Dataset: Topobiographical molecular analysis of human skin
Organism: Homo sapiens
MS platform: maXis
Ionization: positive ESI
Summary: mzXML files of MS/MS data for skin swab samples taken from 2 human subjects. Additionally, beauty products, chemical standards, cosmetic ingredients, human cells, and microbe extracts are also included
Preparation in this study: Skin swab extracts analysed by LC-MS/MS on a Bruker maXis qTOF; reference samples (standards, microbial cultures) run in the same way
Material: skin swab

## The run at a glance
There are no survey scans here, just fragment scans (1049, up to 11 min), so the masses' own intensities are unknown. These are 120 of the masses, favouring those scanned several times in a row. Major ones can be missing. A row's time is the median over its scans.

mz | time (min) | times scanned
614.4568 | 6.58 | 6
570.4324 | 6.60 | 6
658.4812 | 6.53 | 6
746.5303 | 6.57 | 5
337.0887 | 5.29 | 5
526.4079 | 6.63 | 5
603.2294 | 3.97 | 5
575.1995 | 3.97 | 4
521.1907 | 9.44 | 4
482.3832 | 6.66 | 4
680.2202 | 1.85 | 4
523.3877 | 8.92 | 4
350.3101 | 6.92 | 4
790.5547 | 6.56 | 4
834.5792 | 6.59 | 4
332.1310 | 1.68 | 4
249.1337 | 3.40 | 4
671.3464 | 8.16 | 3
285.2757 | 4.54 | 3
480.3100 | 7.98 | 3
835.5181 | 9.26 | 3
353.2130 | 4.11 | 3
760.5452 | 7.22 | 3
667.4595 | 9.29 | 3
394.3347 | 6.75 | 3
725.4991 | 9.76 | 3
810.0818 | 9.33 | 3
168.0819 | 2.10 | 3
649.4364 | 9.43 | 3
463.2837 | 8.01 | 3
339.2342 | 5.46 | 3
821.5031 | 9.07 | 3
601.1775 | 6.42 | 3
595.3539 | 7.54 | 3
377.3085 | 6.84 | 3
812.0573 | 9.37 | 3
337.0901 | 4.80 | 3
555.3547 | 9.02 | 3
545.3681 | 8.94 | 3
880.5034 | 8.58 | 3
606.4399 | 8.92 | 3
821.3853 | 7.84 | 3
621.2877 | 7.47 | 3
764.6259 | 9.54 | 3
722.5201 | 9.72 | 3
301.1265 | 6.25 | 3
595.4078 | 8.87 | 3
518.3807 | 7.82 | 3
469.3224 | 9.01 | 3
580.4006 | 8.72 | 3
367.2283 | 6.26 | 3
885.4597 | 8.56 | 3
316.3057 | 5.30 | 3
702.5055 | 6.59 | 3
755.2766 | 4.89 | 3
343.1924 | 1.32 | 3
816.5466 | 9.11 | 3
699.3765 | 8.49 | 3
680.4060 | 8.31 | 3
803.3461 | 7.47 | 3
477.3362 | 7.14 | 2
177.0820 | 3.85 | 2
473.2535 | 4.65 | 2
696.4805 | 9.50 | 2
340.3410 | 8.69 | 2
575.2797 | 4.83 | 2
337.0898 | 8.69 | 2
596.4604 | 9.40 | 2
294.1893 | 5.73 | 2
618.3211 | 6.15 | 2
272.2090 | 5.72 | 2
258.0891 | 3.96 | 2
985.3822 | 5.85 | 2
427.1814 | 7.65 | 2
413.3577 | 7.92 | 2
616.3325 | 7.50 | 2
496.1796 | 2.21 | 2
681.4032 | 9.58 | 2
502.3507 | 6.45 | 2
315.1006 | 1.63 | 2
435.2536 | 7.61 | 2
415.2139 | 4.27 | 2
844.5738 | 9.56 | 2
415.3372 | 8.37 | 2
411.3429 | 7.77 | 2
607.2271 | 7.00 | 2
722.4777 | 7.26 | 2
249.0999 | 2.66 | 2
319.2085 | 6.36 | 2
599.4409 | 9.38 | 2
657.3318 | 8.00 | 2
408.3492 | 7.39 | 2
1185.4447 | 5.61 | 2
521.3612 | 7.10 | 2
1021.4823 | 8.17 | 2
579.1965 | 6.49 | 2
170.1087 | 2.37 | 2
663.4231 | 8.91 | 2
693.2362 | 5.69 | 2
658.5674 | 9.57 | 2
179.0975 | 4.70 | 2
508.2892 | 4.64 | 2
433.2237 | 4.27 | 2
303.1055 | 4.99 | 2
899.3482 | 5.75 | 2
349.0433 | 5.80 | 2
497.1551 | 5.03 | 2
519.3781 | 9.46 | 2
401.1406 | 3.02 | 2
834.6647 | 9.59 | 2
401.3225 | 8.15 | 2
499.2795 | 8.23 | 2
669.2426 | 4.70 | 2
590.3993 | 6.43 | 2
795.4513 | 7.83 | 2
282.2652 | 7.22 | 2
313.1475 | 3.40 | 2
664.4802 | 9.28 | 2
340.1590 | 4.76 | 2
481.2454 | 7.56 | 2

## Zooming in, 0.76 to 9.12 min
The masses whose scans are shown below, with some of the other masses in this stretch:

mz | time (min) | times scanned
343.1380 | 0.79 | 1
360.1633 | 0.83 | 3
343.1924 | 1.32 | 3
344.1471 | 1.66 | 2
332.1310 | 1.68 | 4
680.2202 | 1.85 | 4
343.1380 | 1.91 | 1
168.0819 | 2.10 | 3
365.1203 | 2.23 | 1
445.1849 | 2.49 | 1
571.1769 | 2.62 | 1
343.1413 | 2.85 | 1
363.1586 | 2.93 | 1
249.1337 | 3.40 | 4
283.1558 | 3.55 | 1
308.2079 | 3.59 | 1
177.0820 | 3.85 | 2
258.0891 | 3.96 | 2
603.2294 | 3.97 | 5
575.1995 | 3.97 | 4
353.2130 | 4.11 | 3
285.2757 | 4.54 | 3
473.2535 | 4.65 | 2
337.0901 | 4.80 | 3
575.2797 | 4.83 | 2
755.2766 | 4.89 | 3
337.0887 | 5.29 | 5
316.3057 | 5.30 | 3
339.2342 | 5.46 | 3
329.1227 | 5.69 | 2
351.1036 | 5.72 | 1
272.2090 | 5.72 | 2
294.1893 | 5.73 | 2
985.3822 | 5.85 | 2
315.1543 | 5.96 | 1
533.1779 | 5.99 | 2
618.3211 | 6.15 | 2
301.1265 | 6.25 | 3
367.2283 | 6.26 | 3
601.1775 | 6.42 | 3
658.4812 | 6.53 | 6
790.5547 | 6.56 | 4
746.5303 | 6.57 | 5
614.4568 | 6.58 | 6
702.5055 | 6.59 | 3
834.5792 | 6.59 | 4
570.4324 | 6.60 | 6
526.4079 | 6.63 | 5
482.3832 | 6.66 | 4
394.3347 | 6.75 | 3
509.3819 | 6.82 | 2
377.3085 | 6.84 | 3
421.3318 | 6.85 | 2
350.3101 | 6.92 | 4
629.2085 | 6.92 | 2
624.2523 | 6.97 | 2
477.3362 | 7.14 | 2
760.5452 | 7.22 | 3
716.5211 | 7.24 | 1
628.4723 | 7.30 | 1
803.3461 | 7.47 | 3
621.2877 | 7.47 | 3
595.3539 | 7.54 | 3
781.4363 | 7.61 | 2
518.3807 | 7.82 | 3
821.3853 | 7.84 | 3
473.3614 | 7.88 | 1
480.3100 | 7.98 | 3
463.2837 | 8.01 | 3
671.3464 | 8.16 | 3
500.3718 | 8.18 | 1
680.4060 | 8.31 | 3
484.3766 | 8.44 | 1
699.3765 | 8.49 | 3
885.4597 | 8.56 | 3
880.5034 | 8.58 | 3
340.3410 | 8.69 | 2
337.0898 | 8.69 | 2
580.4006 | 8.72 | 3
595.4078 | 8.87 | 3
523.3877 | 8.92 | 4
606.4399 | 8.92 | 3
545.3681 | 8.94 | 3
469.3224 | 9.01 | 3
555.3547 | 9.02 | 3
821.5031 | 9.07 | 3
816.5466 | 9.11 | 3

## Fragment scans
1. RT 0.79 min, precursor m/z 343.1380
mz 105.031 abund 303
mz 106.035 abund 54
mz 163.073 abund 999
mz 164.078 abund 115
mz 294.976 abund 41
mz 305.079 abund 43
Tentative composition C16H23O8+. This ion alone may not settle the call.
Fragment ions:
- 163.073 C10H11O2+
- 105.031 C7H5O+

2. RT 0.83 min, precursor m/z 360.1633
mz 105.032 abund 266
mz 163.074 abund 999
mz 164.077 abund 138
Likely formula C16H22O8 ([M+NH4]+, ion C16H26NO8+). A better scan would help confirm this.
Fragment ions:
- 163.074 C10H11O2+
- 105.032 C7H5O+

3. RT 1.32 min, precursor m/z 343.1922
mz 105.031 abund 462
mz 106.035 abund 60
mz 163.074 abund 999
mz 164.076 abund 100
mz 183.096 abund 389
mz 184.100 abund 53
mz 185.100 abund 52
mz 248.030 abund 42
Tentative composition C21H27O4+.
Fragment ions:
- 163.074 C10H11O2+
- 105.031 C7H5O+

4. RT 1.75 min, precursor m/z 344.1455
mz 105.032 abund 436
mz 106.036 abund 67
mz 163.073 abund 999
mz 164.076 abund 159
Tentative composition C19H22NO5+. A better scan would help confirm this.
Fragment ions:
- 163.073 C10H11O2+
- 105.032 C7H5O+

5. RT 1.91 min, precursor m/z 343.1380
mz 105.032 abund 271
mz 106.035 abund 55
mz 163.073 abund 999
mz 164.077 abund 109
Tentative composition C16H23O8+. This ion alone may not settle the call.
Fragment ions:
- 163.073 C10H11O2+
- 105.032 C7H5O+

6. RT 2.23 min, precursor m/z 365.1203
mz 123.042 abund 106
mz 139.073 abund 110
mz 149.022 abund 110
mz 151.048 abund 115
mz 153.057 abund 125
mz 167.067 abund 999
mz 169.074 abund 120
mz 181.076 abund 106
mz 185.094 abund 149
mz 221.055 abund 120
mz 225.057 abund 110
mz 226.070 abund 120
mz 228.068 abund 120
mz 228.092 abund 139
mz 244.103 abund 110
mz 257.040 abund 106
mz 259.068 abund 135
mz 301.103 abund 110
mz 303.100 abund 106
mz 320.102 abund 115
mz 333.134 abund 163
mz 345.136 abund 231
Tentative composition C16H22NaO8+. This ion alone may not settle the call.
Fragment ions:
- 301.103 C15H18NaO5+ (loss of CH2O2 + H2O)
- 225.057 C7H13O8+
- 149.022 C8H5O3+

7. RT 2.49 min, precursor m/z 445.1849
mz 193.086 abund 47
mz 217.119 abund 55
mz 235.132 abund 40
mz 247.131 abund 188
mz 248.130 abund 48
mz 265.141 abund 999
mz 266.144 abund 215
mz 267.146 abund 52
Tentative composition C22H30NaO8+. A better scan would help confirm this.
Fragment ions:
- 235.132 C14H19O3+
- 193.086 C11H13O3+

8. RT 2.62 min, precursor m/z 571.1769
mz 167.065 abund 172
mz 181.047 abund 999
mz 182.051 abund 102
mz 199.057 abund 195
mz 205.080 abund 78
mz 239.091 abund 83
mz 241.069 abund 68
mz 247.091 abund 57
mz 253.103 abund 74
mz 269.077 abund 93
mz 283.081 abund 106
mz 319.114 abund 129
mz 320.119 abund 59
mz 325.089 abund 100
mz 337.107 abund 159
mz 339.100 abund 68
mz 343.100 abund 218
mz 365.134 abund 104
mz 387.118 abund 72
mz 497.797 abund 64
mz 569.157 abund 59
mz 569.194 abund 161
Tentative composition C29H31O12+.
Chance of each structure for C29H30O12 [M+H]+:
- COc1cc(C(=O)OCC2OC(Oc3cc(O)cc(C=Cc4ccc(O)cc4)c3)C(O)C(O)C2O)cc(OC)c1O: 0.29
- other: 0.71
Fragment ions:
- 387.118 C24H19O5+
- 365.134 C22H21O5+
- 343.100 C15H19O9+
- 325.089 C15H17O8+
- 319.114 C17H19O6+
- 283.081 C13H15O7+
- 269.077 C16H13O4+
- 253.103 C13H17O5+
- 241.069 C11H13O6+
- 239.091 C12H15O5+
- 199.057 C9H11O5+
- 181.047 C9H9O4+

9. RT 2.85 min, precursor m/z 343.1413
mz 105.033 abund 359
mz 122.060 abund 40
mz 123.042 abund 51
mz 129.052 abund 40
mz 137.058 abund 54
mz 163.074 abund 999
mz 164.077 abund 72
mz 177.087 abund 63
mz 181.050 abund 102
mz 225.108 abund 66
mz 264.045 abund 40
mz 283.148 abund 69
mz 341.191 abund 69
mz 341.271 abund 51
Tentative composition C17H19N4O4+. A better scan would help confirm this.
Fragment ions:
- 177.087 C6H13N2O4+
- 163.074 C10H11O2+
- 137.058 C8H9O2+
- 122.060 C7H8NO+
- 105.033 C7H5O+

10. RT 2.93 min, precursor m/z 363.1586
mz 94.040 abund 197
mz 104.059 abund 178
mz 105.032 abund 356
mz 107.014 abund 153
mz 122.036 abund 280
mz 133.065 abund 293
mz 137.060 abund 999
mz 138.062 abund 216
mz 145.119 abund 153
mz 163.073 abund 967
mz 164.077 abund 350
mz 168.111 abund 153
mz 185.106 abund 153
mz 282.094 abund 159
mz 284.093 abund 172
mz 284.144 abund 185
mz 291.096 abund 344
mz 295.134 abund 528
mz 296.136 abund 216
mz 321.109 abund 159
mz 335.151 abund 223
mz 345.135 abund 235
Tentative composition C20H24FO5+. A better scan would help confirm this.
Fragment ions:
- 321.109 C17H18FO5+ (loss of C3H6)
- 163.073 C10H11O2+
- 107.014 C3H4FO3+
- 105.032 C7H5O+

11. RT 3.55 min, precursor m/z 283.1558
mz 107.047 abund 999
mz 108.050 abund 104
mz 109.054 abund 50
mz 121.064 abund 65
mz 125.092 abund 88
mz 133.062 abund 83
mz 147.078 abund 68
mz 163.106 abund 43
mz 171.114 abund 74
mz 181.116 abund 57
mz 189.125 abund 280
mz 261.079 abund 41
Tentative composition C15H23O5+.
Fragment ions:
- 189.125 C13H17O+ (loss of C2H6O4)
- 171.114 C13H15+
- 147.078 C10H11O+
- 133.062 C9H9O+
- 121.064 C8H9O+
- 107.047 C7H7O+

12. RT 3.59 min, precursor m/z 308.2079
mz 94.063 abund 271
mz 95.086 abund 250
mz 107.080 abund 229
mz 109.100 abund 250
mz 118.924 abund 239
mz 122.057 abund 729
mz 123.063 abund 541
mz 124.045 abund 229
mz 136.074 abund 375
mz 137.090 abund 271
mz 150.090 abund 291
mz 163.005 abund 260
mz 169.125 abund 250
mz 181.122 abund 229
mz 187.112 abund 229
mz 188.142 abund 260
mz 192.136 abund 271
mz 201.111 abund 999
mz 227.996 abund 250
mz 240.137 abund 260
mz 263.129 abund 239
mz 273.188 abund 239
Tentative composition C14H30NO6+. A better scan would help confirm this.

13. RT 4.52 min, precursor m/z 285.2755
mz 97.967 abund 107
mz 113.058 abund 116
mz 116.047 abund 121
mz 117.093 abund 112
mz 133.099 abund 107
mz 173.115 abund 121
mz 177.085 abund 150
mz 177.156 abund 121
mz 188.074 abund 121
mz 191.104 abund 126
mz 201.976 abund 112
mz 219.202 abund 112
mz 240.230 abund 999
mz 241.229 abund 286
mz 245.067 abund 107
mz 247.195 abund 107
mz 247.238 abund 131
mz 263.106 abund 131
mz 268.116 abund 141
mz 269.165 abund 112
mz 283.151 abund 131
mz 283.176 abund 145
Tentative composition C18H37O2+. A better scan would help confirm this.

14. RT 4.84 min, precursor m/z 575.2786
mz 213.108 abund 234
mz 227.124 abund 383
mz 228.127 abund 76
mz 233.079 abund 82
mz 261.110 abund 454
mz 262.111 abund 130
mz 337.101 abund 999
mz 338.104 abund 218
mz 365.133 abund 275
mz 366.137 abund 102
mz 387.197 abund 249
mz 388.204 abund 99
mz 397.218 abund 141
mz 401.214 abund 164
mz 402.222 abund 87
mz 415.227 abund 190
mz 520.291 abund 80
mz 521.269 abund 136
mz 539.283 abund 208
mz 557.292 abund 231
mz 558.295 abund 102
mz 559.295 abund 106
Tentative composition C27H39N6O8+. The call may need more than this one scan.
Chance of each structure for C27H38N6O8 [M+H]+:
- CC(NC(=O)CNC(=O)C1CCCN1C(=O)C1CCCN1C(=O)C(N)Cc1ccccc1)C(=O)NC(CO)C(=O)O (in silico): 0.08
- NC(=O)CCC(NC(=O)C1CCCN1C(=O)C1CCCN1C(=O)C(N)Cc1ccccc1)C(=O)NC(CO)C(=O)O: 0.04
- other: 0.88
Fragment ions:
- 521.269 C24H37N6O7+ (loss of C3H2O)
- 388.204 C17H30N3O7+

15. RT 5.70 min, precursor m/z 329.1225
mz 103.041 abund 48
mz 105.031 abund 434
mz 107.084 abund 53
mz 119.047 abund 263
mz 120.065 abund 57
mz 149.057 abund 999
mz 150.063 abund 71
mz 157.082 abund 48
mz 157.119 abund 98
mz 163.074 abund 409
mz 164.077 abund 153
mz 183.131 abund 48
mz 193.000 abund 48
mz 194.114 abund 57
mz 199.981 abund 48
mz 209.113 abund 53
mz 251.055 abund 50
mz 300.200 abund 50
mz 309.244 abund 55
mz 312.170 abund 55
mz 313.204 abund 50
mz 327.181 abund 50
Tentative composition C16H17N4O4+. A better scan would help confirm this.
Fragment ions:
- 251.055 C13H7N4O2+
- 163.074 C10H11O2+
- 120.065 C4H10NO3+
- 107.084 C8H11+

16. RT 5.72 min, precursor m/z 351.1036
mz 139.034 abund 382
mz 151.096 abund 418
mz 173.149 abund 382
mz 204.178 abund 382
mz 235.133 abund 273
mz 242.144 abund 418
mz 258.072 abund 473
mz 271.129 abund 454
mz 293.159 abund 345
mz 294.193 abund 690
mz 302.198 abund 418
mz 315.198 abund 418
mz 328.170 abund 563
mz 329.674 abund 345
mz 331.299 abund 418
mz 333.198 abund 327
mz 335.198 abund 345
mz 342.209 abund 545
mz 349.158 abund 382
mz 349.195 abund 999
Tentative composition C16H16N4NaO4+. This ion alone may not settle the call.

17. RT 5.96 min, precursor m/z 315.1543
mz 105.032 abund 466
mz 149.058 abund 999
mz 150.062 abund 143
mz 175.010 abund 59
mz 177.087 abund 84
Tentative composition C17H24NaO4+.
Chance of each structure for C17H24O4 [M+Na]+:
- 2-octanoyloxyethyl benzoate, CCCCCCCC(=O)OCCOC(=O)c1ccccc1: 0.19
- 2-(2-ethylhexanoyloxy)ethyl benzoate, CCCCC(CC)C(=O)OCCOC(=O)c1ccccc1: 0.05
- other: 0.76
Fragment ions:
- 177.087 C9H14NaO2+
- 105.032 C7H5O+

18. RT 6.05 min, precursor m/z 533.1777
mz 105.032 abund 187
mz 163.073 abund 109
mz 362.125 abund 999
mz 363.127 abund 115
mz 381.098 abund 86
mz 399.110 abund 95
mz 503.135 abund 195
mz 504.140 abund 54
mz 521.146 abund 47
Tentative composition C30H29O9+. This ion alone may not settle the call.
Fragment ions:
- 503.135 C28H23O9+ (loss of C2H6)
- 399.110 C21H19O8+
- 381.098 C21H17O7+
- 163.073 C10H11O2+
- 105.032 C7H5O+

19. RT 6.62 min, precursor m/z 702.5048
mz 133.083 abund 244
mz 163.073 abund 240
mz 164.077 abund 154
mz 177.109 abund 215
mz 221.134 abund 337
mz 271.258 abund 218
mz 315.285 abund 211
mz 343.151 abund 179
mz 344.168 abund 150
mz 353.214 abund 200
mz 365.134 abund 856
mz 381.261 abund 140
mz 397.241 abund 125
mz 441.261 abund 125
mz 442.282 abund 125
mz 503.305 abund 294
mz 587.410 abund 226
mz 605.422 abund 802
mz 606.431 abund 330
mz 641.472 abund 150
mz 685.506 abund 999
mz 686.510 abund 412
Tentative composition C38H73NO8P+. The call may need more than this one scan.
Fragment ions:
- 587.410 C32H60O7P+
- 503.305 C26H48O7P+
- 441.261 C20H42O8P+
- 381.261 C22H37O5+
- 315.285 C19H39O3+
- 163.073 C10H11O2+

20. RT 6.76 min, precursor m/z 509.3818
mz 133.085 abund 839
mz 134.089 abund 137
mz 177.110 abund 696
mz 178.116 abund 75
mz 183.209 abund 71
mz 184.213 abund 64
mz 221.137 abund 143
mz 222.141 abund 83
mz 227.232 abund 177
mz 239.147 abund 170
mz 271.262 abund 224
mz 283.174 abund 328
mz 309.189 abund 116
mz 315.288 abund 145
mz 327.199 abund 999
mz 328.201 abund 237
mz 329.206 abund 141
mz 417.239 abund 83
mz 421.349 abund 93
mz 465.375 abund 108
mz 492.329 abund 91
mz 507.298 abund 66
Tentative composition C30H53O6+. A better scan would help confirm this.

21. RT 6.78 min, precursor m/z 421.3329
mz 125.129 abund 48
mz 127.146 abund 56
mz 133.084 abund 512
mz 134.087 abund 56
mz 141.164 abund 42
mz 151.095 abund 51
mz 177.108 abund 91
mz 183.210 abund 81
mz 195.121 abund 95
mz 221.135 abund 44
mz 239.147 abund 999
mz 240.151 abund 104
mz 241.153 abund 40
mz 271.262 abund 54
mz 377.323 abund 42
Tentative composition C26H45O4+. A better scan would help confirm this. Some main peaks are unassigned, so the spectrum may be mixed.

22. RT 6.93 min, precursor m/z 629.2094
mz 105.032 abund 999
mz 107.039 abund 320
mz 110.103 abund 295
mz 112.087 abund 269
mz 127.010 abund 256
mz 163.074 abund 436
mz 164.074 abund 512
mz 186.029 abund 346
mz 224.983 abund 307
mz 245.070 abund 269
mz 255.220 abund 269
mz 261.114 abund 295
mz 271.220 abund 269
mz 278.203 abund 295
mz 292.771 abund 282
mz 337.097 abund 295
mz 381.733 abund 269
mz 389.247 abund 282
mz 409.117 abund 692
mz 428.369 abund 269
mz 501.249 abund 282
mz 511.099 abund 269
Tentative composition C26H38NaO16+. This ion alone may not settle the call.
Fragment ions:
- 511.099 C20H24NaO14+
- 409.117 C12H25O15+

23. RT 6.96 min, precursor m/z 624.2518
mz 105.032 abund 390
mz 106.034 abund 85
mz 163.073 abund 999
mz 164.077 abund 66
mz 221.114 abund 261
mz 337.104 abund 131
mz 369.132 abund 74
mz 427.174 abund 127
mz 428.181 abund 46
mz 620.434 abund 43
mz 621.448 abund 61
Tentative composition C26H42NO16+. A better scan would help confirm this.
Fragment ions:
- 337.104 C20H17O5+
- 221.114 C13H17O3+
- 163.073 C10H11O2+
- 105.032 C7H5O+

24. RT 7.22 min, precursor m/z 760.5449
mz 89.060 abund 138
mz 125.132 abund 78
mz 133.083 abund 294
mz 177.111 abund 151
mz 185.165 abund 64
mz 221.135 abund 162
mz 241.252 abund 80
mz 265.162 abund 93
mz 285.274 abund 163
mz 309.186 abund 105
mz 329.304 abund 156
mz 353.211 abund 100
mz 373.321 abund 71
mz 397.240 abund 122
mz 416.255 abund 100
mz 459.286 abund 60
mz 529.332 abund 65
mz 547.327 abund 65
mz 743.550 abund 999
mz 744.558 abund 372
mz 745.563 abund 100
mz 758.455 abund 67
Tentative composition C37H78NO14+.

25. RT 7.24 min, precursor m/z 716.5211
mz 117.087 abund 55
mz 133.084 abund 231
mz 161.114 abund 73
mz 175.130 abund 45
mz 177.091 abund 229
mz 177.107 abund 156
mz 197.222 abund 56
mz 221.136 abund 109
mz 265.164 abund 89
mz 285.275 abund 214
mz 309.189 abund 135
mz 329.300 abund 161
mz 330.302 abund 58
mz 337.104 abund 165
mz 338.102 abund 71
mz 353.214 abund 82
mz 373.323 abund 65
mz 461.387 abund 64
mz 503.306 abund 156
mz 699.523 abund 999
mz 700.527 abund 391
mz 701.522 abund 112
Tentative composition C35H74NO13+.

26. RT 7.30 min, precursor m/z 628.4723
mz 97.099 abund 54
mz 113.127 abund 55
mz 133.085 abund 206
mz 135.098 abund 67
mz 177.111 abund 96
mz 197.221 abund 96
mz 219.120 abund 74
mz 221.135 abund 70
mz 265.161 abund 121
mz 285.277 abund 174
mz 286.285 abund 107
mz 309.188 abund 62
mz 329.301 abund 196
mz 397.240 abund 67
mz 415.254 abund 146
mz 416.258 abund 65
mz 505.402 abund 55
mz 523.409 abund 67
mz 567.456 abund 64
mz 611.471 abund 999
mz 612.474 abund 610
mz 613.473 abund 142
Tentative composition C34H66N3O5S+.
Chance of each structure for C34H65N3O5S [M+H]+:
- Squalamine, CC(C)C(CCC(C)C1CCC2C3C(O)CC4CC(NCCCNCCCCN)CCC4(C)C3CCC12C)OS(=O)(=O)O: 0.36
- other: 0.64
Fragment ions:
- 567.456 C33H63N2O3S+ (loss of CH3NO2)
- 415.254 C22H39O5S+
- 397.240 C22H37O4S+
- 329.301 C20H41O3+
- 309.188 C18H29O2S+
- 286.285 C16H36N3O+
- 285.277 C18H37O2+
- 265.161 C16H25OS+
- 97.099 C7H13+

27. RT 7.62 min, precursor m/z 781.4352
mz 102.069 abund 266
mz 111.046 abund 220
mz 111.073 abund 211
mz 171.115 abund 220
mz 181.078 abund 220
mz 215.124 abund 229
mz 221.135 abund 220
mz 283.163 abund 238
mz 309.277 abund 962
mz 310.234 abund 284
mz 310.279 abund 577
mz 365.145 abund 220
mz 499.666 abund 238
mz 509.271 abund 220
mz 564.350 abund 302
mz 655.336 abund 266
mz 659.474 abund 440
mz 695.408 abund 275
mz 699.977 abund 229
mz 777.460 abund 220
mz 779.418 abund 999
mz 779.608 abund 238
Tentative composition C39H66NaO14+. This ion alone may not settle the call.

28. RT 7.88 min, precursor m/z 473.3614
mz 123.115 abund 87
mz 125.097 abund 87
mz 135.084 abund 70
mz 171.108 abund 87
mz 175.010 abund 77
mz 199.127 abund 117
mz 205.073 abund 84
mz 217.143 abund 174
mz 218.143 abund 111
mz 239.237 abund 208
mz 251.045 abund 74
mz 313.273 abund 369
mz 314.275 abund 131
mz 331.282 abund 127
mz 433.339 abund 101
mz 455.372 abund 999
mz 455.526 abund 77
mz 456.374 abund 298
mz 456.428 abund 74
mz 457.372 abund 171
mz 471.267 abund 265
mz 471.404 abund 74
Tentative composition C30H49O4+. A better scan would help confirm this. Some main peaks are unassigned, so the spectrum may be mixed.

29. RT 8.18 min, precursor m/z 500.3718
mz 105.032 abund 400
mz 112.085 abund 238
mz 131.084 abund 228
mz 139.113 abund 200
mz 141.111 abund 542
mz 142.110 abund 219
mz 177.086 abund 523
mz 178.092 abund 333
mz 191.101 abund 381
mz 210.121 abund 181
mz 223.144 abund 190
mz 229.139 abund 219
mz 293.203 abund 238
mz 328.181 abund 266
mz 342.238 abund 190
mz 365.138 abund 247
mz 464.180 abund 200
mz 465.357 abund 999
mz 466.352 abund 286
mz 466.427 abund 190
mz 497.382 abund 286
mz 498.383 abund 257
Tentative composition C26H55KNO5+. This ion alone may not settle the call.

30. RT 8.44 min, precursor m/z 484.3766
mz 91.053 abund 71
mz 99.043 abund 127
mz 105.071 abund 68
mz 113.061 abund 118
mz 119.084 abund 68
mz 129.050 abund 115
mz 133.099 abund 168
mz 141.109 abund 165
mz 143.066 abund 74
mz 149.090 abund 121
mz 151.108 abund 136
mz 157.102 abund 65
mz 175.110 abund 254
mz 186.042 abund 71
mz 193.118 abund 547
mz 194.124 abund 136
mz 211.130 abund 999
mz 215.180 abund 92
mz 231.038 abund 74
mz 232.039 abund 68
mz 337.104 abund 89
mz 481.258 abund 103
Tentative composition C29H51NNaO3+. This ion alone may not settle the call.
Fragment ions:
- 215.180 C16H23+
- 193.118 C10H18NaO2+
- 157.102 C12H13+
- 151.108 C8H16NaO+
- 143.066 C5H12NaO3+
- 129.050 C4H10NaO3+

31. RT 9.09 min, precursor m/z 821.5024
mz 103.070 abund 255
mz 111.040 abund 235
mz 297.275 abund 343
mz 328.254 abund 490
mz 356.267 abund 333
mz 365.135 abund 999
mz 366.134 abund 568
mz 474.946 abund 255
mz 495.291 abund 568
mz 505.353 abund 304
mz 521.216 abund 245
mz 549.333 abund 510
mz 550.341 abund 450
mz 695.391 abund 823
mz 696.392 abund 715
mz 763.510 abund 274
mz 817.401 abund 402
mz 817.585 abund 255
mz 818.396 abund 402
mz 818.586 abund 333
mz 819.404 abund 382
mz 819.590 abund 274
Likely formula C43H74O13 ([M+Na]+, ion C43H74NaO13+). This ion alone may not settle the call.
Fragment ions:
- 505.353 C30H49O6+
- 297.275 C19H37O2+
- 111.040 C4H8NaO2+

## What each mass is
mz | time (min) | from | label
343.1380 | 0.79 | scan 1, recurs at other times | tentatively C16H23O8+ (perhaps background, or a peak's tail)
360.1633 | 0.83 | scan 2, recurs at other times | probably C16H22O8 [M+NH4]+ (perhaps background, or a peak's tail)
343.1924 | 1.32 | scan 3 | tentatively C21H27O4+
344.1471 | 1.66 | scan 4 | tentatively C19H22NO5+
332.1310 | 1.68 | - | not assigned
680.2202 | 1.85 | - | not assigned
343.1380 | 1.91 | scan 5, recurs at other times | tentatively C16H23O8+ (perhaps background, or a peak's tail)
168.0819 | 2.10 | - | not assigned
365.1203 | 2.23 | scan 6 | tentatively C16H22NaO8+
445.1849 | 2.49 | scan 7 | tentatively C22H30NaO8+
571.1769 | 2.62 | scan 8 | tentatively C29H31O12+
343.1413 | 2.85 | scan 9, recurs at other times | tentatively C17H19N4O4+ (perhaps background, or a peak's tail)
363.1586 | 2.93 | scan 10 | tentatively C20H24FO5+
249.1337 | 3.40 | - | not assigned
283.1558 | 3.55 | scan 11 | tentatively C15H23O5+
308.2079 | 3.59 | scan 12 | tentatively C14H30NO6+
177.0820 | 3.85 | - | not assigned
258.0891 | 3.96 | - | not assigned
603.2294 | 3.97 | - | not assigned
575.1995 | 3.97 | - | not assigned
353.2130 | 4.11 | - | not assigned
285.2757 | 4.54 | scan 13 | tentatively C18H37O2+
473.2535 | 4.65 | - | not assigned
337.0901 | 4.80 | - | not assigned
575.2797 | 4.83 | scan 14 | tentatively C27H39N6O8+
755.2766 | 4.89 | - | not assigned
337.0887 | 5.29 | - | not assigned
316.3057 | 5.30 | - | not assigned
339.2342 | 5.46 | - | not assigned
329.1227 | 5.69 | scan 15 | tentatively C16H17N4O4+
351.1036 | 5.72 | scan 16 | tentatively C16H16N4NaO4+
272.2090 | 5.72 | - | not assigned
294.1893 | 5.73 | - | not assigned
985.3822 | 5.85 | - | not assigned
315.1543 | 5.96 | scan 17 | tentatively C17H24NaO4+
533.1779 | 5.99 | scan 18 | tentatively C30H29O9+
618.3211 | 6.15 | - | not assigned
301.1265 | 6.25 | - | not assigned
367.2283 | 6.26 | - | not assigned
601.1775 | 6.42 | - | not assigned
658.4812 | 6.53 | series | likely a PEG-type polymer or detergent, one of a series with steps of C2H4O
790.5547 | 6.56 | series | likely a PEG-type polymer or detergent, one of a series with steps of C2H4O
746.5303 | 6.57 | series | likely a PEG-type polymer or detergent, one of a series with steps of C2H4O
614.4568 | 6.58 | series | likely a PEG-type polymer or detergent, one of a series with steps of C2H4O
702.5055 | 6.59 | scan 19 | tentatively C38H73NO8P+, in a PEG-type series, so probably a contaminant
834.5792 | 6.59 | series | likely a PEG-type polymer or detergent, one of a series with steps of C2H4O
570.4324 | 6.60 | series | likely a PEG-type polymer or detergent, one of a series with steps of C2H4O
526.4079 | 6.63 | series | likely a PEG-type polymer or detergent, one of a series with steps of C2H4O
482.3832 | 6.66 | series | likely a PEG-type polymer or detergent, one of a series with steps of C2H4O
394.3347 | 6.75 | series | likely a PEG-type polymer or detergent, one of a series with steps of C2H4O
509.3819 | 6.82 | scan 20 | tentatively C30H53O6+, in a PEG-type series, so probably a contaminant
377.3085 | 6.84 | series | likely a PEG-type polymer or detergent, one of a series with steps of C2H4O
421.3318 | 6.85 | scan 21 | tentatively C26H45O4+ (the spectrum may be mixed), in a PEG-type series, so probably a contaminant
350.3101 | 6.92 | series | likely a PEG-type polymer or detergent, one of a series with steps of C2H4O
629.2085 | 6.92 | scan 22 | tentatively C26H38NaO16+
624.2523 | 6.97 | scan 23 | tentatively C26H42NO16+
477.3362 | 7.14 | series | likely a PEG-type polymer or detergent, one of a series with steps of C2H4O
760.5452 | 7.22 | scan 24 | tentatively C37H78NO14+, in a PEG-type series, so probably a contaminant
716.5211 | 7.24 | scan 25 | tentatively C35H74NO13+, in a PEG-type series, so probably a contaminant
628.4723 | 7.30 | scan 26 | tentatively C34H66N3O5S+
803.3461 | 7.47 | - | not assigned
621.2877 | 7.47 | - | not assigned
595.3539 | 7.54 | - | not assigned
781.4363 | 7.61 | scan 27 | tentatively C39H66NaO14+
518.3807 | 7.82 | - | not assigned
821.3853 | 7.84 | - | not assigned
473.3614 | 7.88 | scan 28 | tentatively C30H49O4+ (the spectrum may be mixed)
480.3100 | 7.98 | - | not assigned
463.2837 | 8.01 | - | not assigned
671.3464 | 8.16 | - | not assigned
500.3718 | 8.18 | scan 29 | tentatively C26H55KNO5+
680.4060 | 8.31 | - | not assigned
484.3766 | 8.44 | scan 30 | tentatively C29H51NNaO3+
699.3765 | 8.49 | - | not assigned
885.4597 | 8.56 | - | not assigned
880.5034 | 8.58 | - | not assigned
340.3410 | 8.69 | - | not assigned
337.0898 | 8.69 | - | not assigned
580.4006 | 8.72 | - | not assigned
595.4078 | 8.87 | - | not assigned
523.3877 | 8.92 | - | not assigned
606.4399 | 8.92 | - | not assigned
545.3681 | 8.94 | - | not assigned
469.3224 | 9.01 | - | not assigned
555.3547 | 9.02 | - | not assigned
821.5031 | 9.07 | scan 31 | probably C43H74O13 [M+Na]+
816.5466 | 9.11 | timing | probably [M+NH4]+ of the molecule that gives 821.5031 (C43H74O13)

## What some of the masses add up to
- At 9.07 min, 2 masses probably come from one molecule, C43H74O13: 821.5031 [M+Na]+ and 816.5466 [M+NH4]+.